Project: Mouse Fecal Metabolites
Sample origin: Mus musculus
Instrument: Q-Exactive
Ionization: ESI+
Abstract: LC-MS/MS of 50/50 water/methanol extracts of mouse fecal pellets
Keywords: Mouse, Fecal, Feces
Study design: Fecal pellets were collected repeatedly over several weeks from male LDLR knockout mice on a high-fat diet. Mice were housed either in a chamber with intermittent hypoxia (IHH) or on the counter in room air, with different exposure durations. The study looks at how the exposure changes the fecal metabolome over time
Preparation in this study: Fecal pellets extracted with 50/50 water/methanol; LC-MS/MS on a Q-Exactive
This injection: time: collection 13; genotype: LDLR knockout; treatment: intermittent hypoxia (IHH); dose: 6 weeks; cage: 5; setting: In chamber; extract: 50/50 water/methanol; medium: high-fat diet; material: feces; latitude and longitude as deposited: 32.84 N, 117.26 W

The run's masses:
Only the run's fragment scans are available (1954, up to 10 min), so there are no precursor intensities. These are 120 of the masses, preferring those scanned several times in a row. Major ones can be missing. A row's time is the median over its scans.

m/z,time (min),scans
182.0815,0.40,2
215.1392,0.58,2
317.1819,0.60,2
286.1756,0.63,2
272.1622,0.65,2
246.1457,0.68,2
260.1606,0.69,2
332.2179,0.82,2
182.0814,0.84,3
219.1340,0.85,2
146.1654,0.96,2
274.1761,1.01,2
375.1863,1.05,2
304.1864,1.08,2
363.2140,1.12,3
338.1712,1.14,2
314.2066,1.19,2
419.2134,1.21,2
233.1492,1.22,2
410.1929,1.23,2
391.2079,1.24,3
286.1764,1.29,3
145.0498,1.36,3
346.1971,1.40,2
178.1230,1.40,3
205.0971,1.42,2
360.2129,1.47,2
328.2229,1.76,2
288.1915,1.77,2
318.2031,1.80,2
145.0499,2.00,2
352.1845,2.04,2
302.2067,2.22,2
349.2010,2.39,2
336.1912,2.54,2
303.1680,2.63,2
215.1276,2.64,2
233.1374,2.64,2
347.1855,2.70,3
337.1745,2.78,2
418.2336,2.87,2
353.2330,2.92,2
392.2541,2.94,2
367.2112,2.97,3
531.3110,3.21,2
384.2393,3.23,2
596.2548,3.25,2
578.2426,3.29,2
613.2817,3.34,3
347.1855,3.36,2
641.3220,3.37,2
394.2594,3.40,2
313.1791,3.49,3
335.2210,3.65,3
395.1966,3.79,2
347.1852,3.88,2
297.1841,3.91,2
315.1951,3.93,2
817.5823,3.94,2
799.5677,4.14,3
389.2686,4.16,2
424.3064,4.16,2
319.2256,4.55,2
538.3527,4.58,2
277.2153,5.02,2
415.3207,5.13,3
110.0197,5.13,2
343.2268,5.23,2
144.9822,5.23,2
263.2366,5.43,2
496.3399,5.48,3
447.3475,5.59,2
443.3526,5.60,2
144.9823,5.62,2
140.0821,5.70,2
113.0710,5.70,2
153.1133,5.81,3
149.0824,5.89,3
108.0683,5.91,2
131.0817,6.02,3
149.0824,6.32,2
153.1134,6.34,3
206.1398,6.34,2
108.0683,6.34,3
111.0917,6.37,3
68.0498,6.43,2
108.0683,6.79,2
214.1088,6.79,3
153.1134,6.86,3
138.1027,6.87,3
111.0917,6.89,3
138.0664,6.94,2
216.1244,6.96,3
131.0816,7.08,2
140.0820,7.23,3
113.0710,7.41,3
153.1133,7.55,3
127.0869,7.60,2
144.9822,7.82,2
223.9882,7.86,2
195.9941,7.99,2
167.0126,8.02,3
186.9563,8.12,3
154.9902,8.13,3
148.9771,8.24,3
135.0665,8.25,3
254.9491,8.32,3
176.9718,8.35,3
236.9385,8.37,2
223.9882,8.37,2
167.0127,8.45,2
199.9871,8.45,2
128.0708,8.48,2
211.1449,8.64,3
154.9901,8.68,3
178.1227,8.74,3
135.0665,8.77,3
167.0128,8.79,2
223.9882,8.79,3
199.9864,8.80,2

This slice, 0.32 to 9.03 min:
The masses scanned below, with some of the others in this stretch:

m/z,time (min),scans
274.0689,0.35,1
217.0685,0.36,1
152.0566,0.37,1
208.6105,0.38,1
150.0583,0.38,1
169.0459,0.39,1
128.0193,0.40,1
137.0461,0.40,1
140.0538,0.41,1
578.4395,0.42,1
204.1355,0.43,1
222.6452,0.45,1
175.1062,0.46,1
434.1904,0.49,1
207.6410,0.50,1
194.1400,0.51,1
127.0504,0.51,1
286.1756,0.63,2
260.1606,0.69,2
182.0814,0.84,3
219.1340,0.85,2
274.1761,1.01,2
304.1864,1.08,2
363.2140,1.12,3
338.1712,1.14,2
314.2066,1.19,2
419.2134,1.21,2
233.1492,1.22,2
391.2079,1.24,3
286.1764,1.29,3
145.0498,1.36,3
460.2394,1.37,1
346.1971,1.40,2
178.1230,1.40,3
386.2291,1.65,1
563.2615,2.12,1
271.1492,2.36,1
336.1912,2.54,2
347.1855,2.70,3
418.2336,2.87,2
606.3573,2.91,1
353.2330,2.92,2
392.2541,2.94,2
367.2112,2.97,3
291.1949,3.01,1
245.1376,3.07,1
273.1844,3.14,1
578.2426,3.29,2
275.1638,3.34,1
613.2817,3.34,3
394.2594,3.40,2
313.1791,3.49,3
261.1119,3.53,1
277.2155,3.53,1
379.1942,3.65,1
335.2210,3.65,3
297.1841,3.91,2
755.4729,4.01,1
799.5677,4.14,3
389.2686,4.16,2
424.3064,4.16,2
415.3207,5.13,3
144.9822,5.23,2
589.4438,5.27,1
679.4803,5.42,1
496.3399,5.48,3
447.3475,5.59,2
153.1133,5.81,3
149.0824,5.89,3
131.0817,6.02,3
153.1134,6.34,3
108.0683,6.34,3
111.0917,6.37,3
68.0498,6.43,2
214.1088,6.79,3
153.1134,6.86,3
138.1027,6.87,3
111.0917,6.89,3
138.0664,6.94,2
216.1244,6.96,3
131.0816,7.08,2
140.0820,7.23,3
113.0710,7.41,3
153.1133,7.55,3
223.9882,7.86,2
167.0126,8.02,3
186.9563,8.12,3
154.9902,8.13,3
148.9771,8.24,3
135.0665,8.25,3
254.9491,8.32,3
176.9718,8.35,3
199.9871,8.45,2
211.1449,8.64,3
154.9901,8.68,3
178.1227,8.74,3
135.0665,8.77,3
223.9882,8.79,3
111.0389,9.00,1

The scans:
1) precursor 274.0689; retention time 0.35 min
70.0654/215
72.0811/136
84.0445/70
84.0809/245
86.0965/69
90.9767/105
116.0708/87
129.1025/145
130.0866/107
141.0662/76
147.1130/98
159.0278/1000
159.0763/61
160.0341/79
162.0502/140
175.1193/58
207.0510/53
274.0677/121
Small ions: 116.0708 C5H10NO2+, 86.0965 C5H12N+, 84.0809 C5H10N+, 84.0445 C4H6NO+, 72.0811 C4H10N+, 70.0654 C4H8N+. No confident formula. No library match.

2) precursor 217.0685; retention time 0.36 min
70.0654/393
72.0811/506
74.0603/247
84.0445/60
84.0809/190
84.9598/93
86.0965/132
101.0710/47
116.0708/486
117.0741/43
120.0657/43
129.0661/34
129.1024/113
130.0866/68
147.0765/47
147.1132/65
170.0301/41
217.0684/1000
Small ions: 101.0710 C4H9N2O+, 84.0445 C4H6NO+, 74.0603 C3H8NO+, 70.0654 C4H8N+. No confident formula. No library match.

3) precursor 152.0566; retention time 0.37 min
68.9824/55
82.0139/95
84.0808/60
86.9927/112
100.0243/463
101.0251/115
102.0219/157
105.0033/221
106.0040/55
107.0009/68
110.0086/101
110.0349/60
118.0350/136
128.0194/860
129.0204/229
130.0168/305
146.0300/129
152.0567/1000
Composition C5H6N5O+; not identified further. Some main peaks are unassigned, so the spectrum may be mixed.

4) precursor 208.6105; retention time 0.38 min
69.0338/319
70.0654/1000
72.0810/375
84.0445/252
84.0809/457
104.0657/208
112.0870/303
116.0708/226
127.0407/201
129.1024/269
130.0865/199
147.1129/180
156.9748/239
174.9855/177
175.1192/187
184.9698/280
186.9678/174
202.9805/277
No confident formula. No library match.

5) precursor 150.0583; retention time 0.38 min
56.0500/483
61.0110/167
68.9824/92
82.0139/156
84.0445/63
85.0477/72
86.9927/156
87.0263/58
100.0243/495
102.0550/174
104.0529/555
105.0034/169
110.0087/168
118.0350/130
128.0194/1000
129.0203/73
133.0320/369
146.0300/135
Composition C5H12NO2S+; not identified further. Some main peaks are unassigned, so the spectrum may be mixed.

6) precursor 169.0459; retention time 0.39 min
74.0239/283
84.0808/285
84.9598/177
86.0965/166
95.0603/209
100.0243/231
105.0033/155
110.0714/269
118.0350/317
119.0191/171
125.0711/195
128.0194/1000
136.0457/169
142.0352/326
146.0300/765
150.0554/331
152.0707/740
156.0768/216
Losses from the precursor: HCN to 142.0352. No confident formula. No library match.

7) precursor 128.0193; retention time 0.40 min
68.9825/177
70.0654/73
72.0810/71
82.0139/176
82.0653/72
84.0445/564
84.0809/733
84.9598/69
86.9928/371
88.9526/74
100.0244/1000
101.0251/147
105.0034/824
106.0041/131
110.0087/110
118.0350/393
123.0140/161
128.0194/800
Reads as magnesium adduct ion (MgC3H6NO3+).

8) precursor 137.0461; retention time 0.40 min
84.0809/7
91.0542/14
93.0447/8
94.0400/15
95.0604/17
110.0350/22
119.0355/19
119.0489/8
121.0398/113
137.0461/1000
Ion C5H5N4O+, likely [M+H]+ of C5H4N4O; structure open.

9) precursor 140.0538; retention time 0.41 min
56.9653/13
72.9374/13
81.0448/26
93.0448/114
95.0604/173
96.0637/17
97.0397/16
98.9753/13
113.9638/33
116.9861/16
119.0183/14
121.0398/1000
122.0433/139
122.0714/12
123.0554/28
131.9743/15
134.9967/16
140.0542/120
Likely Urocanic acid, O=C(O)C=Cc1cnc[nH]1 (C6H6N2O2, [M+H]+). Likely class: Azoles. What was isolated is the M+1 isotope of that ion.

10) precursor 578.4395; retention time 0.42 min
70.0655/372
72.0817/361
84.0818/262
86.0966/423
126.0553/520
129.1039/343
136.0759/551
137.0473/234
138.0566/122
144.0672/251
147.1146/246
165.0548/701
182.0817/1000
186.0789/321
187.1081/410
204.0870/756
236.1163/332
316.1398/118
Small ions: 86.0966 C5H12N+, 84.0818 C5H10N+, 72.0817 C4H10N+, 70.0655 C4H8N+. No confident formula. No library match.

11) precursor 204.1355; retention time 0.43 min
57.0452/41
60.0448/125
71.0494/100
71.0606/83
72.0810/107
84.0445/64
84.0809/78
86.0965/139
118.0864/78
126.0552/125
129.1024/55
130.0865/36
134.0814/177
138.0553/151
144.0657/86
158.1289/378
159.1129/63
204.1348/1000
Ion C8H18N3O3+, likely [M+H]+ of C8H17N3O3; structure open.
Assigned peaks: 204.1348 = C8H18N3O3+ precursor; 159.1129 = C7H15N2O2+; 158.1289 = C7H16N3O+; 144.0657 = C6H10NO3+; 134.0814 = C5H12NO3+; 130.0865 = C6H12NO2+; 129.1024 = C6H13N2O+; 126.0552 = C6H8NO2+; 118.0864 = C5H12NO2+; 86.0965 = C5H12N+; 84.0809 = C5H10N+; 84.0445 = C4H6NO+; 72.0810 = C4H10N+; 71.0606 = C3H7N2+; 71.0494 = C4H7O+; 60.0448 = C2H6NO+; 57.0452 = C2H5N2+

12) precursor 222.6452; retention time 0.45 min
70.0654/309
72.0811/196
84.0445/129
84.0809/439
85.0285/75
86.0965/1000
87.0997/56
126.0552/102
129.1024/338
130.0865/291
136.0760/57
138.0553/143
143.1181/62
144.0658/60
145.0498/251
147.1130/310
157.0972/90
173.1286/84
No confident formula. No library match.

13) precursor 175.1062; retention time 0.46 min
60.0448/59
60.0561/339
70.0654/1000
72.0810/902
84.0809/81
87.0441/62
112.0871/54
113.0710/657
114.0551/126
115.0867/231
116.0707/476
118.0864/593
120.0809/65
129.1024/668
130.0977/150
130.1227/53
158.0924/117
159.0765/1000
[M+H]+ of C7H14N2O3; a weak lead is Gly-Val, CC(C)C(NC(=O)CN)C(=O)O or something close to it. Likely class: Carboxylic acids and derivatives.
Possible structures for C7H14N2O3 [M+H]+ (probability): Gly-Val, CC(C)C(NC(=O)CN)C(=O)O: 0.45; other: 0.55
Assigned peaks: 159.0765 = C6H11N2O3+; 129.1024 = C6H13N2O+; 118.0864 = C5H12NO2+; 116.0707 = C5H10NO2+; 115.0867 = C5H11N2O+; 114.0551 = C5H8NO2+; 113.0710 = C5H9N2O+; 87.0441 = C4H7O2+; 84.0809 = C5H10N+; 72.0810 = C4H10N+; 70.0654 = C4H8N+; 60.0448 = C2H6NO+

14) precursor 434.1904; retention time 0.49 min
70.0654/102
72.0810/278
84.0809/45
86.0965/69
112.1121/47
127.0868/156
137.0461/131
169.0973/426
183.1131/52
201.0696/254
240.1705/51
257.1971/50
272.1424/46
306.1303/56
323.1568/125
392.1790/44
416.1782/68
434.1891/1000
Ion C17H32N5O4S2+, likely [M+H]+ of C17H31N5O4S2; structure open. Likely class: Carboxylic acids and derivatives.
Assigned peaks: 434.1891 = C17H32N5O4S2+ precursor; 416.1782 = C17H30N5O3S2+; 392.1790 = C15H30N5O3S2+; 323.1568 = C12H27N4O2S2+; 306.1303 = C12H24N3O2S2+; 272.1424 = C12H22N3O2S+; 257.1971 = C12H25N4O2+; 240.1705 = C12H22N3O2+; 183.1131 = C9H15N2O2+; 169.0973 = C8H13N2O2+; 127.0868 = C6H11N2O+; 112.1121 = C7H14N+; 86.0965 = C5H12N+; 84.0809 = C5H10N+; 72.0810 = C4H10N+; 70.0654 = C4H8N+

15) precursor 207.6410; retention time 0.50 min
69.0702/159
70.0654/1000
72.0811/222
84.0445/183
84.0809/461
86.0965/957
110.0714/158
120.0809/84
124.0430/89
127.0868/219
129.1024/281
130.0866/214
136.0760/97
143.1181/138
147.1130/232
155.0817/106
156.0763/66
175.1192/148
No confident formula. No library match.

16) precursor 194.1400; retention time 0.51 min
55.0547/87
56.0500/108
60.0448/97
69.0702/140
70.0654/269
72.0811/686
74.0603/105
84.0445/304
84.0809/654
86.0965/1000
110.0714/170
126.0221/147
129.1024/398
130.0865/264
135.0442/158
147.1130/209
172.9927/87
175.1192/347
Small ions: 86.0965 C5H12N+, 74.0603 C3H8NO+, 72.0811 C4H10N+, 60.0448 C2H6NO+. Ranked ion formulas (unconfirmed): C8H20NO4+, score 0.16. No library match.

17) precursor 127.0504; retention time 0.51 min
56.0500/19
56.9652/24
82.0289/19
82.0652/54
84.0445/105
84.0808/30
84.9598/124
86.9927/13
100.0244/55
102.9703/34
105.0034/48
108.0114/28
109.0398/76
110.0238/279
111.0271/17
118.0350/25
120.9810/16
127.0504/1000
Likely Thymine, Cc1cnc(O)nc1O (C5H6N2O2, [M+H]+). Likely class: Diazines.
Possible structures for C5H6N2O2 [M+H]+ (probability): Thymine, Cc1cnc(O)nc1O: 0.87; other: 0.13
Assigned peaks: 127.0504 = C5H7N2O2+ precursor; 110.0238 = C5H4NO2+; 109.0398 = C5H5N2O+; 84.0445 = C4H6NO+; 82.0289 = C4H4NO+; 56.0500 = C3H6N+

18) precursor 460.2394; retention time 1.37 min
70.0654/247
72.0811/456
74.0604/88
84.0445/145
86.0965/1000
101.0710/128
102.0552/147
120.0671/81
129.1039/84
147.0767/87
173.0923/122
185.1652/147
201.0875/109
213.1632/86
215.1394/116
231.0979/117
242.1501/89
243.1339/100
Composition C19H34N5O8+; not identified further.
Assigned peaks: 243.1339 = C11H19N2O4+; 242.1501 = C11H20N3O3+; 231.0979 = C9H15N2O5+; 215.1394 = C10H19N2O3+; 213.1632 = C16H21+; 201.0875 = C8H13N2O4+; 185.1652 = C10H21N2O+; 173.0923 = C7H13N2O3+; 147.0767 = C5H11N2O3+; 102.0552 = C4H8NO2+; 101.0710 = C4H9N2O+; 86.0965 = C5H12N+; 84.0445 = C4H6NO+; 74.0604 = C3H8NO+; 72.0811 = C4H10N+; 70.0654 = C4H8N+

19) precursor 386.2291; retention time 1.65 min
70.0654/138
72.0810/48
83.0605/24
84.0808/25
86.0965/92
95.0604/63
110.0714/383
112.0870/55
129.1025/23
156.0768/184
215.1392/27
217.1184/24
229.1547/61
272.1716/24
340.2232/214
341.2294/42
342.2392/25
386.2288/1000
Tentative composition C18H32N3O6+. Likely class: Carboxylic acids and derivatives.
Assigned peaks: 386.2288 = C18H32N3O6+ precursor; 342.2392 = C17H32N3O4+; 340.2232 = C17H30N3O4+; 229.1547 = C11H21N2O3+; 217.1184 = C9H17N2O4+; 215.1392 = C10H19N2O3+; 156.0768 = C6H10N3O2+; 129.1025 = C6H13N2O+; 112.0870 = C5H10N3+; 110.0714 = C5H8N3+; 95.0604 = C5H7N2+; 86.0965 = C5H12N+; 84.0808 = C5H10N+; 83.0605 = C4H7N2+; 72.0810 = C4H10N+; 70.0654 = C4H8N+

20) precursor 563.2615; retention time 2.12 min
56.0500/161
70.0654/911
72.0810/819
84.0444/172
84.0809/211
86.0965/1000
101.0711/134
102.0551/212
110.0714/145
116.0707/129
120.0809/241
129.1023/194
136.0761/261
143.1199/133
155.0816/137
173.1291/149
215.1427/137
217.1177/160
Small ions: 120.0809 C8H10N+, 116.0707 C5H10NO2+, 102.0551 C4H8NO2+, 101.0711 C4H9N2O+, 86.0965 C5H12N+, 84.0809 C5H10N+, 84.0444 C4H6NO+, 72.0810 C4H10N+, 70.0654 C4H8N+, 56.0500 C3H6N+. No confident formula. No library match.

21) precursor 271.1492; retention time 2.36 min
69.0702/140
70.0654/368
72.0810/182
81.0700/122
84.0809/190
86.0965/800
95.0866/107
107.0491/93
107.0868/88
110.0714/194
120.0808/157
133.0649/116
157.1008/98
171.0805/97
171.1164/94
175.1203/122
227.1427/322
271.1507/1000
Small ions: 120.0808 C8H10N+, 107.0868 C8H11+, 95.0866 C7H11+, 86.0965 C5H12N+, 84.0809 C5H10N+, 81.0700 C6H9+, 72.0810 C4H10N+, 70.0654 C4H8N+, 69.0702 C5H9+. No confident formula. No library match.

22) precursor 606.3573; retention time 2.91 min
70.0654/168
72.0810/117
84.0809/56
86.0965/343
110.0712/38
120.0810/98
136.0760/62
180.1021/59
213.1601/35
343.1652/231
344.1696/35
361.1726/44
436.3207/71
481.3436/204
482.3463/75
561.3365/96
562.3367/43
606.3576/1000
Composition C40H48NO4+; not identified further. This ion alone may not settle the call.
Assigned peaks: 606.3576 = C40H48NO4+ precursor; 561.3365 = C39H45O3+; 481.3436 = C35H45O+; 436.3207 = C29H42NO2+; 180.1021 = C10H14NO2+; 136.0760 = C8H10NO+; 120.0810 = C8H10N+; 86.0965 = C5H12N+; 84.0809 = C5H10N+; 72.0810 = C4H10N+; 70.0654 = C4H8N+

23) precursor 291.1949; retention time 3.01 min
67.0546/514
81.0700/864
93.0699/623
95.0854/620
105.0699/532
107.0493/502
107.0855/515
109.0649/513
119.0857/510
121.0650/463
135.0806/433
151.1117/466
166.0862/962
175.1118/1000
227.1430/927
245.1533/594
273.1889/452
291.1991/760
Composition C18H27O3+; not identified further.
Assigned peaks: 291.1991 = C18H27O3+ precursor; 245.1533 = C16H21O2+; 227.1430 = C16H19O+; 175.1118 = C12H15O+; 151.1117 = C10H15O+; 135.0806 = C9H11O+; 121.0650 = C8H9O+; 119.0857 = C9H11+; 109.0649 = C7H9O+; 107.0855 = C8H11+; 107.0493 = C7H7O+; 105.0699 = C8H9+; 95.0854 = C7H11+; 93.0699 = C7H9+; 81.0700 = C6H9+; 67.0546 = C5H7+

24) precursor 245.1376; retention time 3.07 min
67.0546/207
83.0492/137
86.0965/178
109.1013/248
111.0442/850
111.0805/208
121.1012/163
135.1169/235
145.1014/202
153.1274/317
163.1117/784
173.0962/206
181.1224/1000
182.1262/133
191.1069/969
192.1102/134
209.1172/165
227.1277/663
Level 4: C12H20O5 | [M+H]+.
Assigned peaks: 227.1277 = C12H19O4+; 209.1172 = C12H17O3+; 191.1069 = C12H15O2+; 181.1224 = C11H17O2+; 173.0962 = C12H13O+; 163.1117 = C11H15O+; 153.1274 = C10H17O+; 145.1014 = C11H13+; 135.1169 = C10H15+; 121.1012 = C9H13+; 111.0805 = C7H11O+; 111.0442 = C6H7O2+; 109.1013 = C8H13+; 83.0492 = C5H7O+; 67.0546 = C5H7+

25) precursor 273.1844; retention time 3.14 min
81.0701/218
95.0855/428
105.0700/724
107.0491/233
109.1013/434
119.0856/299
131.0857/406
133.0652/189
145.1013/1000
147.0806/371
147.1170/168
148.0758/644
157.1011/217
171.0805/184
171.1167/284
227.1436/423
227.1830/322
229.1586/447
Composition C18H25O2+; not identified further.
Assigned peaks: 229.1586 = C16H21O+; 227.1436 = C16H19O+; 171.1167 = C13H15+; 171.0805 = C12H11O+; 157.1011 = C12H13+; 147.1170 = C11H15+; 147.0806 = C10H11O+; 145.1013 = C11H13+; 133.0652 = C9H9O+; 131.0857 = C10H11+; 119.0856 = C9H11+; 109.1013 = C8H13+; 107.0491 = C7H7O+; 105.0700 = C8H9+; 95.0855 = C7H11+; 81.0701 = C6H9+

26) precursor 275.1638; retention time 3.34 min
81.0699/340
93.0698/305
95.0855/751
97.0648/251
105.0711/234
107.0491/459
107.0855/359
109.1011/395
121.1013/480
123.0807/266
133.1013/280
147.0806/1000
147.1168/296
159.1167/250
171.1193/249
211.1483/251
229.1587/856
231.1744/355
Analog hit: 7-ethenyl-1,4a,7-trimethyl-6-oxo-2,3,4,8,8a,9,10,10a-octahydrophenanthrene-1-carboxylic acid | C=CC1(C)CC2CCC3C(C)(C(=O)O)CCCC3(C)C2=CC1=O | [M+H]+ | delta -42.0470 | -C3H6. 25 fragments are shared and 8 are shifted. Formula C17H22O3, [M+H]+. The link is tentative.
Assigned peaks: 229.1587 = C16H21O+; 211.1483 = C16H19+; 159.1167 = C12H15+; 147.1168 = C11H15+; 147.0806 = C10H11O+; 133.1013 = C10H13+; 123.0807 = C8H11O+; 121.1013 = C9H13+; 109.1011 = C8H13+; 107.0855 = C8H11+; 107.0491 = C7H7O+; 105.0711 = C8H9+; 97.0648 = C6H9O+; 95.0855 = C7H11+; 93.0698 = C7H9+; 81.0699 = C6H9+

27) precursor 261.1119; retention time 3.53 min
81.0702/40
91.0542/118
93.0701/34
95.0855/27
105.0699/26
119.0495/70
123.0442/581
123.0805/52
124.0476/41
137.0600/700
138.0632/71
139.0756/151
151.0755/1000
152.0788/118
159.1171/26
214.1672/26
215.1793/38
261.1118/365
Ion C15H17O4+, likely [M+H]+ of C15H16O4; structure open.
Possible structures for C15H16O4 [M+H]+ (probability): 4-[2-(3-hydroxy-5-methoxyphenyl)ethyl]benzene-1,2-diol, COc1cc(O)cc(CCc2ccc(O)c(O)c2)c1: 0.18; other: 0.82
Assigned peaks: 261.1118 = C15H17O4+ precursor; 151.0755 = C9H11O2+; 139.0756 = C8H11O2+; 137.0600 = C8H9O2+; 123.0805 = C8H11O+; 123.0442 = C7H7O2+; 119.0495 = C8H7O+; 91.0542 = C7H7+

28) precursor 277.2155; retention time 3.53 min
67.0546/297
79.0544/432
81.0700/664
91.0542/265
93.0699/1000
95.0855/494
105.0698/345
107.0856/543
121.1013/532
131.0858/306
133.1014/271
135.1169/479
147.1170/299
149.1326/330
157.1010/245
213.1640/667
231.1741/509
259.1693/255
C18H30O3, [M+H-H2O]+: FA 18:3;O or an isomer (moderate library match). The places of the oxygens and of any double bond are not determined.
Assigned peaks: 231.1741 = C16H23O+; 149.1326 = C11H17+; 147.1170 = C11H15+; 135.1169 = C10H15+; 133.1014 = C10H13+; 131.0858 = C10H11+; 121.1013 = C9H13+; 107.0856 = C8H11+; 105.0698 = C8H9+; 95.0855 = C7H11+; 93.0699 = C7H9+; 91.0542 = C7H7+; 81.0700 = C6H9+; 79.0544 = C6H7+; 67.0546 = C5H7+

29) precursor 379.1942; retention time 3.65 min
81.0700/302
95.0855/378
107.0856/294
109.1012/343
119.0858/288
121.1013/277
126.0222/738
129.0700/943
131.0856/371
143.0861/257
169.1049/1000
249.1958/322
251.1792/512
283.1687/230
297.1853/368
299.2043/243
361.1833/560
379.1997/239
Losses from the precursor: H2O to 361.1833. Small ions: 143.0861 C11H11+, 131.0856 C10H11+, 129.0700 C10H9+, 121.1013 C9H13+, 119.0858 C9H11+, 109.1012 C8H13+, 107.0856 C8H11+, 95.0855 C7H11+, 81.0700 C6H9+. No confident formula. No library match.

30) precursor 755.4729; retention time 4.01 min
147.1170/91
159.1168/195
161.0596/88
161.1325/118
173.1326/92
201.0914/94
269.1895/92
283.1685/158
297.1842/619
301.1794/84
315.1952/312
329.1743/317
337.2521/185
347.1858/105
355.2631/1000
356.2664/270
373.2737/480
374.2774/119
Small ions: 173.1326 C13H17+, 161.1325 C12H17+, 159.1168 C12H15+, 147.1170 C11H15+. No confident formula. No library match.

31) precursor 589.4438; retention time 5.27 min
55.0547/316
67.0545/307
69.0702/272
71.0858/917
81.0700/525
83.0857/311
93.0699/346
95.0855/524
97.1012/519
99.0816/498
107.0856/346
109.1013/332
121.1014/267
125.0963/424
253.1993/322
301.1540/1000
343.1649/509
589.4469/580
Composition C36H61O6+; not identified further.
Assigned peaks: 589.4469 = C36H61O6+ precursor; 125.0963 = C8H13O+; 121.1014 = C9H13+; 109.1013 = C8H13+; 107.0856 = C8H11+; 99.0816 = C6H11O+; 97.1012 = C7H13+; 95.0855 = C7H11+; 93.0699 = C7H9+; 83.0857 = C6H11+; 81.0700 = C6H9+; 71.0858 = C5H11+; 69.0702 = C5H9+; 67.0545 = C5H7+; 55.0547 = C4H7+

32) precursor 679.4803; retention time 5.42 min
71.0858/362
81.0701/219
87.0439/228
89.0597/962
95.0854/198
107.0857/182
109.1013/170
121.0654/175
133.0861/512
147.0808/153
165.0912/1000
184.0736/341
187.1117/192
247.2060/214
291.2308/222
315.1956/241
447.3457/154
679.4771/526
Small ions: 109.1013 C8H13+, 107.0857 C8H11+, 95.0854 C7H11+, 89.0597 C4H9O2+, 87.0439 C4H7O2+, 81.0701 C6H9+, 71.0858 C5H11+. No confident formula. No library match.

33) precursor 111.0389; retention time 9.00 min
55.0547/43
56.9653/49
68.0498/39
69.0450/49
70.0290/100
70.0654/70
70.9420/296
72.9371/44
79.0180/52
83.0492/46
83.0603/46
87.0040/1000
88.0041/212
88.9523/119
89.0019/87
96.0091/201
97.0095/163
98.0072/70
No confident formula. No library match.

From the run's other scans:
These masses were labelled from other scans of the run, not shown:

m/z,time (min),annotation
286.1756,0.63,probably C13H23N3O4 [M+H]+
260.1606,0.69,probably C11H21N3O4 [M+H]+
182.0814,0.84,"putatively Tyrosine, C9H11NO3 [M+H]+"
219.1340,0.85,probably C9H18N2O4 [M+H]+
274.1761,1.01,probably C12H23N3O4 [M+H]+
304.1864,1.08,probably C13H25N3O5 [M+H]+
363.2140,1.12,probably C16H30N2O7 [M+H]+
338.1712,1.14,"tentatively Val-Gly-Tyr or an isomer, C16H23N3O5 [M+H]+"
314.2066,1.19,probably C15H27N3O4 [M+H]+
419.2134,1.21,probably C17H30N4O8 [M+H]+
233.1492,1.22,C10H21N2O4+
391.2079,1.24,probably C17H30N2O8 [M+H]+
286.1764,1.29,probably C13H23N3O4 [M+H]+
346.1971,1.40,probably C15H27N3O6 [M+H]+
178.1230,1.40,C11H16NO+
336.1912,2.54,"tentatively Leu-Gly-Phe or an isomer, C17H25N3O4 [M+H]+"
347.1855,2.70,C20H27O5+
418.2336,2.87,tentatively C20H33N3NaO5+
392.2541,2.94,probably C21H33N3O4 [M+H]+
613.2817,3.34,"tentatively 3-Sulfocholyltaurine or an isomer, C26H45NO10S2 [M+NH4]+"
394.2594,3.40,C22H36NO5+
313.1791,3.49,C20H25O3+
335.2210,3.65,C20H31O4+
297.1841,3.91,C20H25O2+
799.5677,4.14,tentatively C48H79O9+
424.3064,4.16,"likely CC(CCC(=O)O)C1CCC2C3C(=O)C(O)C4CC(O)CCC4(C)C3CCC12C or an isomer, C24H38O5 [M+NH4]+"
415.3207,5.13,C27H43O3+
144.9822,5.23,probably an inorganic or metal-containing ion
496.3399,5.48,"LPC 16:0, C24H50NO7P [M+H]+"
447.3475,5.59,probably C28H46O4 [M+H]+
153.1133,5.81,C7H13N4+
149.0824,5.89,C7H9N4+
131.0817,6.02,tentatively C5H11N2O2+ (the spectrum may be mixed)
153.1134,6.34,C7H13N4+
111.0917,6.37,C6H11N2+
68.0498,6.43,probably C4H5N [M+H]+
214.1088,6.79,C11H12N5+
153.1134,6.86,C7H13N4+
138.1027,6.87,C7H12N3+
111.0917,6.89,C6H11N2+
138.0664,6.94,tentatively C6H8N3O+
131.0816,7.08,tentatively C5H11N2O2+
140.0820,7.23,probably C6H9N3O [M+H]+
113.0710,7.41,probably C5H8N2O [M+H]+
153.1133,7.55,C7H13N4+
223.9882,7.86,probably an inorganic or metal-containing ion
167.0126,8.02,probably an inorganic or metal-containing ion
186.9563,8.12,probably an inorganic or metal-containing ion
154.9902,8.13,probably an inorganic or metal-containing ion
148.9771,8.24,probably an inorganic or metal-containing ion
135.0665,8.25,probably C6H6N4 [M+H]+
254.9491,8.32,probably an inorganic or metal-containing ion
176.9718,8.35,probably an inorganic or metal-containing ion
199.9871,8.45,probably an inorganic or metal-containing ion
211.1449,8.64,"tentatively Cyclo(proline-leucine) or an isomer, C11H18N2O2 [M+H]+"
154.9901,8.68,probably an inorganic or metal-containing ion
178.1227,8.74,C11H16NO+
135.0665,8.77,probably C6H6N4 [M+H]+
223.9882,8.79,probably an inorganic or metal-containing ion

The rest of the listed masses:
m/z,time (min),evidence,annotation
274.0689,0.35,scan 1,not assigned
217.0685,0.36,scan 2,not assigned
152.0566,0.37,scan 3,probably C5H6N5O+ (the spectrum may be mixed)
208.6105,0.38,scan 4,not assigned
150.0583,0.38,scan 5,probably C5H12NO2S+ (the spectrum may be mixed)
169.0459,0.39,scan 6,not assigned
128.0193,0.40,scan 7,probably a magnesium adduct ion
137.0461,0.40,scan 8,probably C5H4N4O [M+H]+
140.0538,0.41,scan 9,perhaps an isotope peak of C6H7N2O2+
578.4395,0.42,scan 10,not assigned
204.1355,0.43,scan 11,probably C8H17N3O3 [M+H]+
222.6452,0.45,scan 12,not assigned
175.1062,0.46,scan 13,"tentatively Gly-Val or an isomer, C7H14N2O3 [M+H]+"
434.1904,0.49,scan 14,probably C17H31N5O4S2 [M+H]+
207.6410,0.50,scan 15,not assigned
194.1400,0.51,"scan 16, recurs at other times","not assigned (perhaps background, or a peak's tail)"
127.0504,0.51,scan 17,"likely Thymine, C5H6N2O2 [M+H]+"
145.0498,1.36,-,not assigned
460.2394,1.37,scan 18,C19H34N5O8+
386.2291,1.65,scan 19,tentatively C18H32N3O6+
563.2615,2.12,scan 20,not assigned
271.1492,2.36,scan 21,not assigned
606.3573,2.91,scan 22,probably C40H48NO4+
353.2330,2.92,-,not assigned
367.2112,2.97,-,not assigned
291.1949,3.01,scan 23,C18H27O3+
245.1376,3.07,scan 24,probably C12H20O5 [M+H]+
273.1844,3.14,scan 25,C18H25O2+
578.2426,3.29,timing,probably [M+H-H2O]+ of the molecule that gives 613.2817 (tentatively 3-Sulfocholyltaurine or an isomer)
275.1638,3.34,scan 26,probably C17H22O3 [M+H]+
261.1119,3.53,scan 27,probably C15H16O4 [M+H]+
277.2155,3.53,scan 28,"tentatively FA 18:3;O or an isomer, C18H30O3 [M+H-H2O]+"
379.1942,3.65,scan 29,not assigned
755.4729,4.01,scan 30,not assigned
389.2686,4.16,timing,probably [M+H-H2O]+ of the molecule that gives 424.3064 (C24H38O5)
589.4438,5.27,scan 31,C36H61O6+
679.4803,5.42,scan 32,not assigned
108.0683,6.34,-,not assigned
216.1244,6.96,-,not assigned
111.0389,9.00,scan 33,not assigned

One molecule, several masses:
- At 3.34 min, 2 masses probably come from one molecule, tentatively 3-Sulfocholyltaurine or an isomer (C26H45NO10S2): 613.2817 [M+NH4]+ and 578.2426 [M+H-H2O]+.
- At 4.16 min, 2 masses probably come from one molecule, likely CC(CCC(=O)O)C1CCC2C3C(=O)C(O)C4CC(O)CCC4(C)C3CCC12C or an isomer (C24H38O5): 424.3064 [M+NH4]+ and 389.2686 [M+H-H2O]+.